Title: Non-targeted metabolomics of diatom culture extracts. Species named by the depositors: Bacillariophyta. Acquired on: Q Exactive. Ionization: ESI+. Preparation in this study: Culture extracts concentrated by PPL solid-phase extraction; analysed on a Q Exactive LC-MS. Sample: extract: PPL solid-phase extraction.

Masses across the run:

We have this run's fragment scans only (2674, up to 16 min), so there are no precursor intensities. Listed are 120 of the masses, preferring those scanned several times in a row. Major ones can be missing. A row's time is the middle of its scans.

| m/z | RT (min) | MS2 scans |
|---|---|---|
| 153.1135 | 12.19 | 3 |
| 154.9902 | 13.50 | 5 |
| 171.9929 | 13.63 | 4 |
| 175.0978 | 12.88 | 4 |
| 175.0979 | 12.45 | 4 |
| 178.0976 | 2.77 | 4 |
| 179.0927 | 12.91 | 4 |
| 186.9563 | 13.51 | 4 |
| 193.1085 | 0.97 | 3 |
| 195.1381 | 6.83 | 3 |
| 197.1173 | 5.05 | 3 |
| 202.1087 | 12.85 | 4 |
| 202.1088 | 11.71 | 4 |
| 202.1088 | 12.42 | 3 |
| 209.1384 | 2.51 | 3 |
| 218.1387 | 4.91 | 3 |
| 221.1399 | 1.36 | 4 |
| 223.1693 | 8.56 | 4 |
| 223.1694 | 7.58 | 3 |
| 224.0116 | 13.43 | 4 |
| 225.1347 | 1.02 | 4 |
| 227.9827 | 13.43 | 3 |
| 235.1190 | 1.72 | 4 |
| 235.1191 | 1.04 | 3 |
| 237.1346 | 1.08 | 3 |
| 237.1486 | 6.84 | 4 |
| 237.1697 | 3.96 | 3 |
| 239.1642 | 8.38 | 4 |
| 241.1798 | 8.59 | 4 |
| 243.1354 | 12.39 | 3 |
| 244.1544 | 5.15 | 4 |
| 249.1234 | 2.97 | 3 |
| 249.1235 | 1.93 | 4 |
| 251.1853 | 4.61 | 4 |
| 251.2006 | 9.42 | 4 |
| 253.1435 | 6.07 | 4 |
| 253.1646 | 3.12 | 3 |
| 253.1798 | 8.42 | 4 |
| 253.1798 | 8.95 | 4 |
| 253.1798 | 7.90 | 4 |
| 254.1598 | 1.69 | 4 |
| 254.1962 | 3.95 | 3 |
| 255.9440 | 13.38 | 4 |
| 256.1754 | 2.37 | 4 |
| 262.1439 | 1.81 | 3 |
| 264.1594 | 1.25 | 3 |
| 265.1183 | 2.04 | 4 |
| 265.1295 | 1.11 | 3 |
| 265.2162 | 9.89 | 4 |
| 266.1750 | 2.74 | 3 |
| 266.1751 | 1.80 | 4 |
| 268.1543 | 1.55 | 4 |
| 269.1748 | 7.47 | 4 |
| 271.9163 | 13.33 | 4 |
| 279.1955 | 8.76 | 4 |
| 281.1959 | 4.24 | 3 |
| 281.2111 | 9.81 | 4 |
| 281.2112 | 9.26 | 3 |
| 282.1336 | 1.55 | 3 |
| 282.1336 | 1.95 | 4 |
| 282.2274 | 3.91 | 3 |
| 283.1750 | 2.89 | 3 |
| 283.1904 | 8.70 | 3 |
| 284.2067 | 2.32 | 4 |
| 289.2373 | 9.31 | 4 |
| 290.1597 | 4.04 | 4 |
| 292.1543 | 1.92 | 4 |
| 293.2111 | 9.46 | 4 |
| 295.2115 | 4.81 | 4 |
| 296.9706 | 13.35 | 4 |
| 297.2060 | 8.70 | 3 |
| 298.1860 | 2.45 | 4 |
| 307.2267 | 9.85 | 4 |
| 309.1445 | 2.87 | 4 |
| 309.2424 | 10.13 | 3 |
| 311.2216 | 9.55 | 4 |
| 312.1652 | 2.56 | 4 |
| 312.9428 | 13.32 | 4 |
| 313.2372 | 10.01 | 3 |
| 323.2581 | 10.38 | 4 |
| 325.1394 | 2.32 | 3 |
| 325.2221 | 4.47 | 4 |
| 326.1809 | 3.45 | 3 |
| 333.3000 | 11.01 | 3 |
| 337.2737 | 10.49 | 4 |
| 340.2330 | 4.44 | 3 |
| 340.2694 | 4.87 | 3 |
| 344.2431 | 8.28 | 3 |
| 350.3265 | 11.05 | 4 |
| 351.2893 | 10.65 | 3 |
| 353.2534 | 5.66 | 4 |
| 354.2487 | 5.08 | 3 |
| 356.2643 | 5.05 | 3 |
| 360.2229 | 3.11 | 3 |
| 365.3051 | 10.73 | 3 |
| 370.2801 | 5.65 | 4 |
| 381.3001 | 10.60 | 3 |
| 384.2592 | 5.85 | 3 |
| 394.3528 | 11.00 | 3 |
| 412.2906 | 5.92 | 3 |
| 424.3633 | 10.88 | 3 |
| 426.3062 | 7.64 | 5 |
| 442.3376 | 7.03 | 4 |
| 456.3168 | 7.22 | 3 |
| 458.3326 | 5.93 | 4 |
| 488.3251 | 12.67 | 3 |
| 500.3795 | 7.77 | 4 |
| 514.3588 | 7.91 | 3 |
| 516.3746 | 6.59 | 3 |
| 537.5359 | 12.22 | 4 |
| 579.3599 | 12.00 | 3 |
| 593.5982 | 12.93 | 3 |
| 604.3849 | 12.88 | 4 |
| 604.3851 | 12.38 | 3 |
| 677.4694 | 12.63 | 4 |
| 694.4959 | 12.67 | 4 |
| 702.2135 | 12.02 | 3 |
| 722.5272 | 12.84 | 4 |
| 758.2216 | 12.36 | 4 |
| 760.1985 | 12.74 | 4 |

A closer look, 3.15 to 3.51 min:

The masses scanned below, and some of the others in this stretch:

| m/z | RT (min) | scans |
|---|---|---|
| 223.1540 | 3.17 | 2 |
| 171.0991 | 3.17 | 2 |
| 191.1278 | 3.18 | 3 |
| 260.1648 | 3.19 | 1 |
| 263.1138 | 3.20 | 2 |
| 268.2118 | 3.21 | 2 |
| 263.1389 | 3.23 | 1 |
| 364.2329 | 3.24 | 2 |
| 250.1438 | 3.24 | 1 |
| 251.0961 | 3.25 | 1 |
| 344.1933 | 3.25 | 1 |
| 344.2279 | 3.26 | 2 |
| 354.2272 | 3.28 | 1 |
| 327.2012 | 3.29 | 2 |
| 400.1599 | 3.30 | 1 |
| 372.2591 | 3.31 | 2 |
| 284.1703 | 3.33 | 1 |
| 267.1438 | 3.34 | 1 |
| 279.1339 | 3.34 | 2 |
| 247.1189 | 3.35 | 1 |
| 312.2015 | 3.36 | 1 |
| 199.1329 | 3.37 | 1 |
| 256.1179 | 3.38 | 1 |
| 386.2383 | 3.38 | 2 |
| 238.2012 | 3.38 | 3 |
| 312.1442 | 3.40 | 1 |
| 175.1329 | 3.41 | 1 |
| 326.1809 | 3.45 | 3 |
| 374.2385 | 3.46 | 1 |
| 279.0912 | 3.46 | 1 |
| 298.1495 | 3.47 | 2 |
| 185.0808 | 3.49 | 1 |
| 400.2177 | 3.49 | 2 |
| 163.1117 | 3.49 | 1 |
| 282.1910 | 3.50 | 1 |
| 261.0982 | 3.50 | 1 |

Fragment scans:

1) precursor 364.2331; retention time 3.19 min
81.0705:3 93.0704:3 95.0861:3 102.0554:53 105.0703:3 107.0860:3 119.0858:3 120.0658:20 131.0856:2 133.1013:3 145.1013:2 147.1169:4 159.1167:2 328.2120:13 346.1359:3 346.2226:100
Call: Ion formula probably C17H34NO7+.
Peak formulas, by exact mass:
  m/z 102.0554 C4H8NO2+
  m/z 120.0658 C4H10NO3+
  m/z 147.1169 C11H15+
  m/z 328.2120 C17H30NO5+ (loss of 2 H2O)
  m/z 346.2226 C17H32NO6+ (loss of H2O)

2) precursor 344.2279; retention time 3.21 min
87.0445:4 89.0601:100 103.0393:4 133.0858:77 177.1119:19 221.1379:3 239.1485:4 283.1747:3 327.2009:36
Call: Best structure, with high confidence: heptaethylene glycol, OCCOCCOCCOCCOCCOCCOCCO (C14H30O8, [M+NH4]+). Class: Organooxygen compounds.
Ranked candidates for C14H30O8 [M+NH4]+:
  heptaethylene glycol, OCCOCCOCCOCCOCCOCCOCCO (0.96)
  none of these (0.04)
Peak formulas, by exact mass:
  m/z 87.0445 C4H7O2+
  m/z 89.0601 C4H9O2+
  m/z 133.0858 C6H13O3+
  m/z 177.1119 C8H17O4+

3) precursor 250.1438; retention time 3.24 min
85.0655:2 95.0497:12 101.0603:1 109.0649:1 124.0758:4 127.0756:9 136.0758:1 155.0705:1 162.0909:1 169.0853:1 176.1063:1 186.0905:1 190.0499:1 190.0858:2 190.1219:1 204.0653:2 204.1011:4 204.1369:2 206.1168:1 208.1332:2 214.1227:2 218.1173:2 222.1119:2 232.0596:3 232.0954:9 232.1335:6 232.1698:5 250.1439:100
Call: Mass differences fit H2O to 232.1335, CH4O to 218.1173, 2 H2O to 214.1227, C2H2O to 208.1332. Low-mass fragments fit 155.0705 C8H11O3+, 136.0758 C8H10NO+, 127.0756 C7H11O2+, 124.0758 C7H10NO+, 109.0649 C7H9O+, 101.0603 C5H9O2+, 95.0497 C6H7O+, 85.0655 C5H9O+.

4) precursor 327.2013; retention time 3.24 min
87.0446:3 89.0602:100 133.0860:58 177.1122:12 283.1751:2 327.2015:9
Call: Appears at about the same time as scan 2, and the two masses fit one molecule, C14H30O8, as [M+NH4]+ there and [M+H]+ here. That would make the ion C14H31O8+.
Peak formulas, by exact mass:
  m/z 89.0602 C4H9O2+
  m/z 133.0860 C6H13O3+ (loss of C8H18O5)
  m/z 177.1122 C8H17O4+ (loss of C6H14O4)
  m/z 327.2015 C14H31O8+ (precursor)

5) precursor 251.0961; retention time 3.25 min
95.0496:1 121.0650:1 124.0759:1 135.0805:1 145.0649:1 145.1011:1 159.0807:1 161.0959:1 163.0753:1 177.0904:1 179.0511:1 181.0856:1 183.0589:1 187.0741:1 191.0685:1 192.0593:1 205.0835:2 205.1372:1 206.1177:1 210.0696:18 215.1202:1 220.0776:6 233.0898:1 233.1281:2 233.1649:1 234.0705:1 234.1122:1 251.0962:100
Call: Composition C11H15N4OS+; not identified further.
Peak formulas, by exact mass:
  m/z 183.0589 C8H11N2OS+ (loss of C3H4N2)
  m/z 192.0593 C9H10N3S+ (loss of C2H5NO)
  m/z 210.0696 C9H12N3OS+ (loss of C2H3N)
  m/z 220.0776 C10H12N4S+•
  m/z 234.0705 C11H12N3OS+ (loss of NH3)
  m/z 251.0962 C11H15N4OS+ (precursor)

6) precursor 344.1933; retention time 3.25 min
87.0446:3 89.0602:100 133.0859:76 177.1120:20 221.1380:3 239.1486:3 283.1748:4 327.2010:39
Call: Low-mass fragments fit 133.0859 C6H13O3+, 89.0602 C4H9O2+. Commonly read as 133.0859 (polyethylene glycol unit), 89.0602 (polyethylene glycol unit), though other structures fit.

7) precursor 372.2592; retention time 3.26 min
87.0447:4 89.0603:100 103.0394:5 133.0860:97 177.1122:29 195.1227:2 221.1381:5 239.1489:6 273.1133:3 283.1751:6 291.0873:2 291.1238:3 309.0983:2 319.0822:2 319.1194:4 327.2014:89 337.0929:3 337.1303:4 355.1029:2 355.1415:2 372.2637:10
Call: Ion C16H38NO8+, likely [M+NH4]+ of C16H34O8; structure open. Class: Organooxygen compounds.
Ranked candidates for C16H34O8 [M+NH4]+:
  CCOCCOCCOCCOCCOCCOCCOCCO (0.20)
  none of these (0.80)
Peak formulas, by exact mass:
  m/z 89.0603 C4H9O2+
  m/z 103.0394 C4H7O3+
  m/z 133.0860 C6H13O3+
  m/z 177.1122 C8H17O4+
  m/z 239.1489 C10H23O6+ (loss of C6H15NO2)
  m/z 283.1751 C12H27O7+ (loss of C4H11NO)
  m/z 327.2014 C14H31O8+ (loss of C2H7N)
  m/z 372.2637 C16H38NO8+ (precursor)

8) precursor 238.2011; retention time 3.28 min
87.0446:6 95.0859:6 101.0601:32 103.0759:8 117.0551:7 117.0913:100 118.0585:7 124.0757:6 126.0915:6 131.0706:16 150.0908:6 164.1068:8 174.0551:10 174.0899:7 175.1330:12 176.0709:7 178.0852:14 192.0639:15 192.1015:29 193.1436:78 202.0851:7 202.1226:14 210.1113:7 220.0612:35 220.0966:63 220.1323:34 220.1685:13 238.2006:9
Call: Ion C11H28NO4+, likely [M+NH4]+ of C11H24O4; structure open. This scan alone may not settle the call.
Peak formulas, by exact mass:
  m/z 87.0446 C4H7O2+
  m/z 95.0859 C7H11+
  m/z 101.0601 C5H9O2+
  m/z 103.0759 C5H11O2+
  m/z 117.0551 C5H9O3+
  m/z 117.0913 C6H13O2+
  m/z 175.1330 C9H19O3+
  m/z 193.1436 C9H21O4+ (loss of C2H7N)
  m/z 238.2006 C11H28NO4+ (precursor)

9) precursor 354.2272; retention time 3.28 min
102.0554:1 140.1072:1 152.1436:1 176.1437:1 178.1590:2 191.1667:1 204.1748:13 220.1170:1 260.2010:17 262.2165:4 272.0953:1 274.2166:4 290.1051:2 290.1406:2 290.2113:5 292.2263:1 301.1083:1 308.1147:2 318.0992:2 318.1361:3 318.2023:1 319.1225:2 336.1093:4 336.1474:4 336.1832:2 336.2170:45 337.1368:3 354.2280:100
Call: Ion C19H32NO5+, likely [M+H]+ of C19H31NO5; structure open.
Peak formulas, by exact mass:
  m/z 204.1748 C14H22N+ (loss of C5H10O5)
  m/z 260.2010 C17H26NO+ (loss of C2H6O4)
  m/z 262.2165 C17H28NO+ (loss of C2H4O4)
  m/z 274.2166 C18H28NO+ (loss of CH4O4)
  m/z 336.2170 C19H30NO4+ (loss of H2O)
  m/z 354.2280 C19H32NO5+ (precursor)

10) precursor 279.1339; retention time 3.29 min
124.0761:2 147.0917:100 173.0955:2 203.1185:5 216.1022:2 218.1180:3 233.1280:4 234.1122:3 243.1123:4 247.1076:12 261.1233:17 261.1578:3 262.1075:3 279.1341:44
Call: Ion C14H19N2O4+, likely [M+H]+ of C14H18N2O4; structure open.
Ranked candidates for C14H18N2O4 [M+H]+:
  alpha-ribazole, Cc1cc2ncn(C3OC(CO)C(O)C3O)c2cc1C (0.13)
  none of these (0.87)
Peak formulas, by exact mass:
  m/z 147.0917 C9H11N2+ (loss of C5H8O4)
  m/z 203.1185 C12H15N2O+ (loss of C2H4O3)
  m/z 247.1076 C13H15N2O3+ (loss of CH4O)
  m/z 261.1233 C14H17N2O3+ (loss of H2O)
  m/z 279.1341 C14H19N2O4+ (precursor)

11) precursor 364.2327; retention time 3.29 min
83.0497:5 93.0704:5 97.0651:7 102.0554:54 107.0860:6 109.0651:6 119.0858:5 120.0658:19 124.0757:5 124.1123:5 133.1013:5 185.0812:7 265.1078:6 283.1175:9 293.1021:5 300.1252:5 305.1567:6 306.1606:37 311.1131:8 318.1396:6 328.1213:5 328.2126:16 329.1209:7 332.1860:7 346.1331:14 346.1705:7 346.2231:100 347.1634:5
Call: Ion formula probably C17H34NO7+.
Peak formulas, by exact mass:
  m/z 83.0497 C5H7O+
  m/z 93.0704 C7H9+
  m/z 97.0651 C6H9O+
  m/z 102.0554 C4H8NO2+
  m/z 107.0860 C8H11+
  m/z 109.0651 C7H9O+
  m/z 119.0858 C9H11+
  m/z 120.0658 C4H10NO3+
  m/z 124.0757 C7H10NO+
  m/z 124.1123 C8H14N+
  m/z 133.1013 C10H13+
  m/z 185.0812 C9H13O4+
  m/z 328.2126 C17H30NO5+ (loss of 2 H2O)
  m/z 346.2231 C17H32NO6+ (loss of H2O)

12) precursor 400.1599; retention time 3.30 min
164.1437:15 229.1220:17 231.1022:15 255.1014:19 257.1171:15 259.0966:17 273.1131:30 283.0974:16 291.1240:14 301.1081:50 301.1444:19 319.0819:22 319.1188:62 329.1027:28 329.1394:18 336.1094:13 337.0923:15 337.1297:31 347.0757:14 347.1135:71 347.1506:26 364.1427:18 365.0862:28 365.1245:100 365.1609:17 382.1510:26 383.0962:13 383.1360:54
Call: Composition C18H26NO9+; not identified further.
Peak formulas, by exact mass:
  m/z 164.1437 C11H18N+
  m/z 231.1022 C14H15O3+ (loss of C4H11NO6)
  m/z 257.1171 C16H17O3+
  m/z 259.0966 C15H15O4+
  m/z 273.1131 C16H17O4+
  m/z 283.0974 C17H15O4+
  m/z 291.1240 C16H19O5+ (loss of C2H7NO4)
  m/z 301.1081 C17H17O5+
  m/z 319.0819 C16H15O7+
  m/z 319.1188 C17H19O6+
  m/z 329.1027 C18H17O6+
  m/z 336.1094 C16H18NO7+
  m/z 337.0923 C16H17O8+
  m/z 337.1297 C17H21O7+ (loss of CH5NO2)
  m/z 347.1135 C18H19O7+ (loss of 2 H2O + NH3)
  m/z 365.1245 C18H21O8+ (loss of H2O + NH3)
  m/z 382.1510 C18H24NO8+ (loss of H2O)
  m/z 383.1360 C18H23O9+ (loss of NH3)

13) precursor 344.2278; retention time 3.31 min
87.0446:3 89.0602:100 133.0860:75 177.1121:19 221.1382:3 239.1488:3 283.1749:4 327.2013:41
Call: Best structure, with high confidence: heptaethylene glycol, OCCOCCOCCOCCOCCOCCOCCO (C14H30O8, [M+NH4]+). Class: Organooxygen compounds.
Ranked candidates for C14H30O8 [M+NH4]+:
  heptaethylene glycol, OCCOCCOCCOCCOCCOCCOCCO (0.96)
  none of these (0.04)
Peak formulas, by exact mass:
  m/z 89.0602 C4H9O2+
  m/z 133.0860 C6H13O3+
  m/z 177.1121 C8H17O4+

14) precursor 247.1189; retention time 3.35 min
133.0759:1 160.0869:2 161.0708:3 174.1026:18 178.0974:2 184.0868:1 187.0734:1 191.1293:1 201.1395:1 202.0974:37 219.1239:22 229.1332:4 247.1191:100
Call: Ion C12H15N4O2+, likely [M+H]+ of C12H14N4O2; structure open.
Peak formulas, by exact mass:
  m/z 160.0869 C9H10N3+ (loss of C3H5NO2)
  m/z 161.0708 C9H9N2O+ (loss of C3H6N2O)
  m/z 174.1026 C10H12N3+ (loss of C2H3NO2)
  m/z 178.0974 C9H12N3O+ (loss of C3H3NO)
  m/z 184.0868 C11H10N3+ (loss of CH5NO2)
  m/z 202.0974 C11H12N3O+ (loss of CH3NO)
  m/z 219.1239 C11H15N4O+ (loss of CO)
  m/z 247.1191 C12H15N4O2+ (precursor)

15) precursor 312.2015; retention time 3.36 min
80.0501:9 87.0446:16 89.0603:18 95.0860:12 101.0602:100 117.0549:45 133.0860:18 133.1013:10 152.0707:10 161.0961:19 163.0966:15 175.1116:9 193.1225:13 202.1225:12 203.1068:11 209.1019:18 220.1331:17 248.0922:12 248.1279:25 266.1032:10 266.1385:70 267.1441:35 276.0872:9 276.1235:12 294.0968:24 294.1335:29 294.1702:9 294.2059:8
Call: Ion formula probably C13H30NO7+. The call may need more than this one scan.
Ranked candidates for C13H26O7 [M+NH4]+:
  COCCOCCOCCOCCOCCC(=O)OC (0.18)
  none of these (0.82)
Peak formulas, by exact mass:
  m/z 87.0446 C4H7O2+
  m/z 89.0603 C4H9O2+
  m/z 95.0860 C7H11+
  m/z 101.0602 C5H9O2+
  m/z 117.0549 C5H9O3+
  m/z 133.0860 C6H13O3+ (loss of C7H17NO4)
  m/z 133.1013 C10H13+
  m/z 152.0707 C8H10NO2+
  m/z 161.0961 C11H13O+
  m/z 163.0966 C7H15O4+ (loss of C6H15NO3)
  m/z 193.1225 C12H17O2+
  m/z 209.1019 C8H17O6+ (loss of C5H13NO)

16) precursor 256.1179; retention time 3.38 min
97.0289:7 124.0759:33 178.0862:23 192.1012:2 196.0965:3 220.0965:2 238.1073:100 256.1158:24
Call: Ion C12H18NO5+, likely [M+H]+ of C12H17NO5; structure open.
Ranked candidates for C12H17NO5 [M+H]+:
  Rubrobramide, CC(C)CC12NC(=O)C3(O)C(=O)CC(C)(OC13)O2 (0.23)
  CCC(C)C12NC(=O)C3(O)C(=O)CC(C)(OC31)O2 (0.04)
  COC(=O)CCC1C(=O)NC2(C)OC(=O)CC12C (0.04)
  none of these (0.69)
Peak formulas, by exact mass:
  m/z 97.0289 C5H5O2+ (loss of C7H13NO3)
  m/z 124.0759 C7H10NO+ (loss of C5H8O4)
  m/z 178.0862 C10H12NO2+ (loss of C2H6O3)
  m/z 238.1073 C12H16NO4+ (loss of H2O)
  m/z 256.1158 C12H18NO5+ (precursor)

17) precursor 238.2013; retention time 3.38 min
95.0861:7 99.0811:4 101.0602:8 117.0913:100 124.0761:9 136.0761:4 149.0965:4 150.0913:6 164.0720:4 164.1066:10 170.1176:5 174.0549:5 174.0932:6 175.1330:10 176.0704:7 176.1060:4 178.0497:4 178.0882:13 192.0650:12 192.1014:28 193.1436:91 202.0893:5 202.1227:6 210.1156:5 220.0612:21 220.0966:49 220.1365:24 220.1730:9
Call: Ion C11H28NO4+, likely [M+NH4]+ of C11H24O4; structure open.
Peak formulas, by exact mass:
  m/z 95.0861 C7H11+
  m/z 99.0811 C6H11O+
  m/z 101.0602 C5H9O2+
  m/z 117.0913 C6H13O2+
  m/z 175.1330 C9H19O3+
  m/z 193.1436 C9H21O4+ (loss of C2H7N)

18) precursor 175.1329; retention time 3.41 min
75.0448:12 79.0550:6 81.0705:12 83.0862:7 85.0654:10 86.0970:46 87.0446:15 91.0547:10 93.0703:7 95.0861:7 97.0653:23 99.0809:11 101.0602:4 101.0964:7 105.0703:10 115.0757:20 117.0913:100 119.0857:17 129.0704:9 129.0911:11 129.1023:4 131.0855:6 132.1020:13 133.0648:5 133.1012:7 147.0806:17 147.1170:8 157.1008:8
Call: Mass differences fit C2H6O to 129.0911. Low-mass fragments fit 132.1020 C6H14NO2+, 129.0911 C7H13O2+, 117.0913 C6H13O2+, 115.0757 C6H11O2+, 101.0964 C6H13O+, 99.0809 C6H11O+, 87.0446 C4H7O2+, 85.0654 C5H9O+, 83.0862 C6H11+, 75.0448 C3H7O2+.

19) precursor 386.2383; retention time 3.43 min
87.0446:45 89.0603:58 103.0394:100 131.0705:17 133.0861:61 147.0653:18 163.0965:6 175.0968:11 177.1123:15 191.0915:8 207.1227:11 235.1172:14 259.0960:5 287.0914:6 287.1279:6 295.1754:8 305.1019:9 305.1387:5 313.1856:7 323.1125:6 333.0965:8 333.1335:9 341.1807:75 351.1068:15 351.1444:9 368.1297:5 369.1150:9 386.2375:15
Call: Ion C16H36NO9+, likely [M+NH4]+ of C16H32O9; structure open.
Ranked candidates for C16H32O9 [M+NH4]+:
  CCOC(=O)COCCOCCOCCOCCOCCOCCO (0.14)
  none of these (0.86)
Peak formulas, by exact mass:
  m/z 87.0446 C4H7O2+
  m/z 89.0603 C4H9O2+
  m/z 103.0394 C4H7O3+
  m/z 131.0705 C6H11O3+
  m/z 133.0861 C6H13O3+
  m/z 147.0653 C6H11O4+
  m/z 163.0965 C7H15O4+
  m/z 175.0968 C8H15O4+
  m/z 177.1123 C8H17O4+
  m/z 191.0915 C8H15O5+
  m/z 207.1227 C9H19O5+ (loss of C7H17NO4)
  m/z 295.1754 C13H27O7+ (loss of C3H9NO2)
  m/z 341.1807 C14H29O9+ (loss of C2H7N)
  m/z 386.2375 C16H36NO9+ (precursor)

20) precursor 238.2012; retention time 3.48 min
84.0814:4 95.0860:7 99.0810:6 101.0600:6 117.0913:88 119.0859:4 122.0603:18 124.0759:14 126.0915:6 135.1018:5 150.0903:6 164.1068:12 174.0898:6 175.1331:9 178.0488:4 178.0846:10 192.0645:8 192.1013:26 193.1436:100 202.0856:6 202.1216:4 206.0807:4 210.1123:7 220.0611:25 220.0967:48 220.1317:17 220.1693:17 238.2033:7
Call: Ion C11H28NO4+, likely [M+NH4]+ of C11H24O4; structure open.
Peak formulas, by exact mass:
  m/z 95.0860 C7H11+
  m/z 99.0810 C6H11O+
  m/z 101.0600 C5H9O2+
  m/z 117.0913 C6H13O2+
  m/z 119.0859 C9H11+
  m/z 135.1018 C6H15O3+ (loss of C5H13NO)
  m/z 175.1331 C9H19O3+
  m/z 193.1436 C9H21O4+ (loss of C2H7N)
  m/z 238.2033 C11H28NO4+ (precursor)

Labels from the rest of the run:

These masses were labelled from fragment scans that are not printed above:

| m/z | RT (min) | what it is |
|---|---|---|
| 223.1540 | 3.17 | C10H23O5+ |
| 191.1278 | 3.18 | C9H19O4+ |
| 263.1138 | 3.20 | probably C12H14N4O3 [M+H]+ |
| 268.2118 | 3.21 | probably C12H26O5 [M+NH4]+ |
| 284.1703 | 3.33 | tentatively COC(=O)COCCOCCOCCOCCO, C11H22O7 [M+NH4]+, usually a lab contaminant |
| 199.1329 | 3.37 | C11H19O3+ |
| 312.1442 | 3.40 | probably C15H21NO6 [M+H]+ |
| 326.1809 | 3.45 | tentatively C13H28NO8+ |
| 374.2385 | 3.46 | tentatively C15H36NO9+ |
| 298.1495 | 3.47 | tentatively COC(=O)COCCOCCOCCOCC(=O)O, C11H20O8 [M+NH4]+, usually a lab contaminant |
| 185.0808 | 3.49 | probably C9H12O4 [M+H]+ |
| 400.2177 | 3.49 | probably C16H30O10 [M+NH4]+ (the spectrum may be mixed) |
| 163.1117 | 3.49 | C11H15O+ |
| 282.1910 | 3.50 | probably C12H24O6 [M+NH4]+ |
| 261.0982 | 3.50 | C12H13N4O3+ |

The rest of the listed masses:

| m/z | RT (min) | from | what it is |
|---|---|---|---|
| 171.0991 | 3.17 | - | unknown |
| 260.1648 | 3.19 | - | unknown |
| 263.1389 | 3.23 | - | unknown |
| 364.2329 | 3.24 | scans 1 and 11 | tentatively C17H34NO7+ |
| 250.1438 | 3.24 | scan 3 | unknown |
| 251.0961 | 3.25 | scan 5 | C11H15N4OS+ |
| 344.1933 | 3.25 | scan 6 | unknown |
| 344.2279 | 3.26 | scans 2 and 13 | heptaethylene glycol, C14H30O8 [M+NH4]+, usually a lab contaminant |
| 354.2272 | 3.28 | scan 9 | probably C19H31NO5 [M+H]+ |
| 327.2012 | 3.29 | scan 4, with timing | probably [M+H]+ of the molecule that gives 344.2279 (heptaethylene glycol), usually a lab contaminant |
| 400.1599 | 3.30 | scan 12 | C18H26NO9+ |
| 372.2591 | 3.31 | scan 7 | probably C16H34O8 [M+NH4]+, in a PEG-type series, so probably a contaminant |
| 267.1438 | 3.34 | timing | probably [M+H]+ of the molecule that gives 284.1703 (tentatively COC(=O)COCCOCCOCCOCCO), usually a lab contaminant |
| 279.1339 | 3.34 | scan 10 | probably C14H18N2O4 [M+H]+ |
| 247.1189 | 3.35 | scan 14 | probably C12H14N4O2 [M+H]+ |
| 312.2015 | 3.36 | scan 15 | tentatively C13H30NO7+ |
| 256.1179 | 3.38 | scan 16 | probably C12H17NO5 [M+H]+ |
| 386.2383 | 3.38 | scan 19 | probably C16H32O9 [M+NH4]+ |
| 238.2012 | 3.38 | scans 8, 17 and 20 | probably C11H24O4 [M+NH4]+ |
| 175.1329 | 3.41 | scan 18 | unknown |
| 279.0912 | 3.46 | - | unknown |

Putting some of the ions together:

- At 3.26 min, 2 masses probably come from one molecule, heptaethylene glycol (C14H30O8), usually a lab contaminant: 344.2279 [M+NH4]+ and 327.2012 [M+H]+.
- At 3.33 min, 2 masses probably come from one molecule, tentatively COC(=O)COCCOCCOCCOCCO (C11H22O7), usually a lab contaminant: 284.1703 [M+NH4]+ and 267.1438 [M+H]+.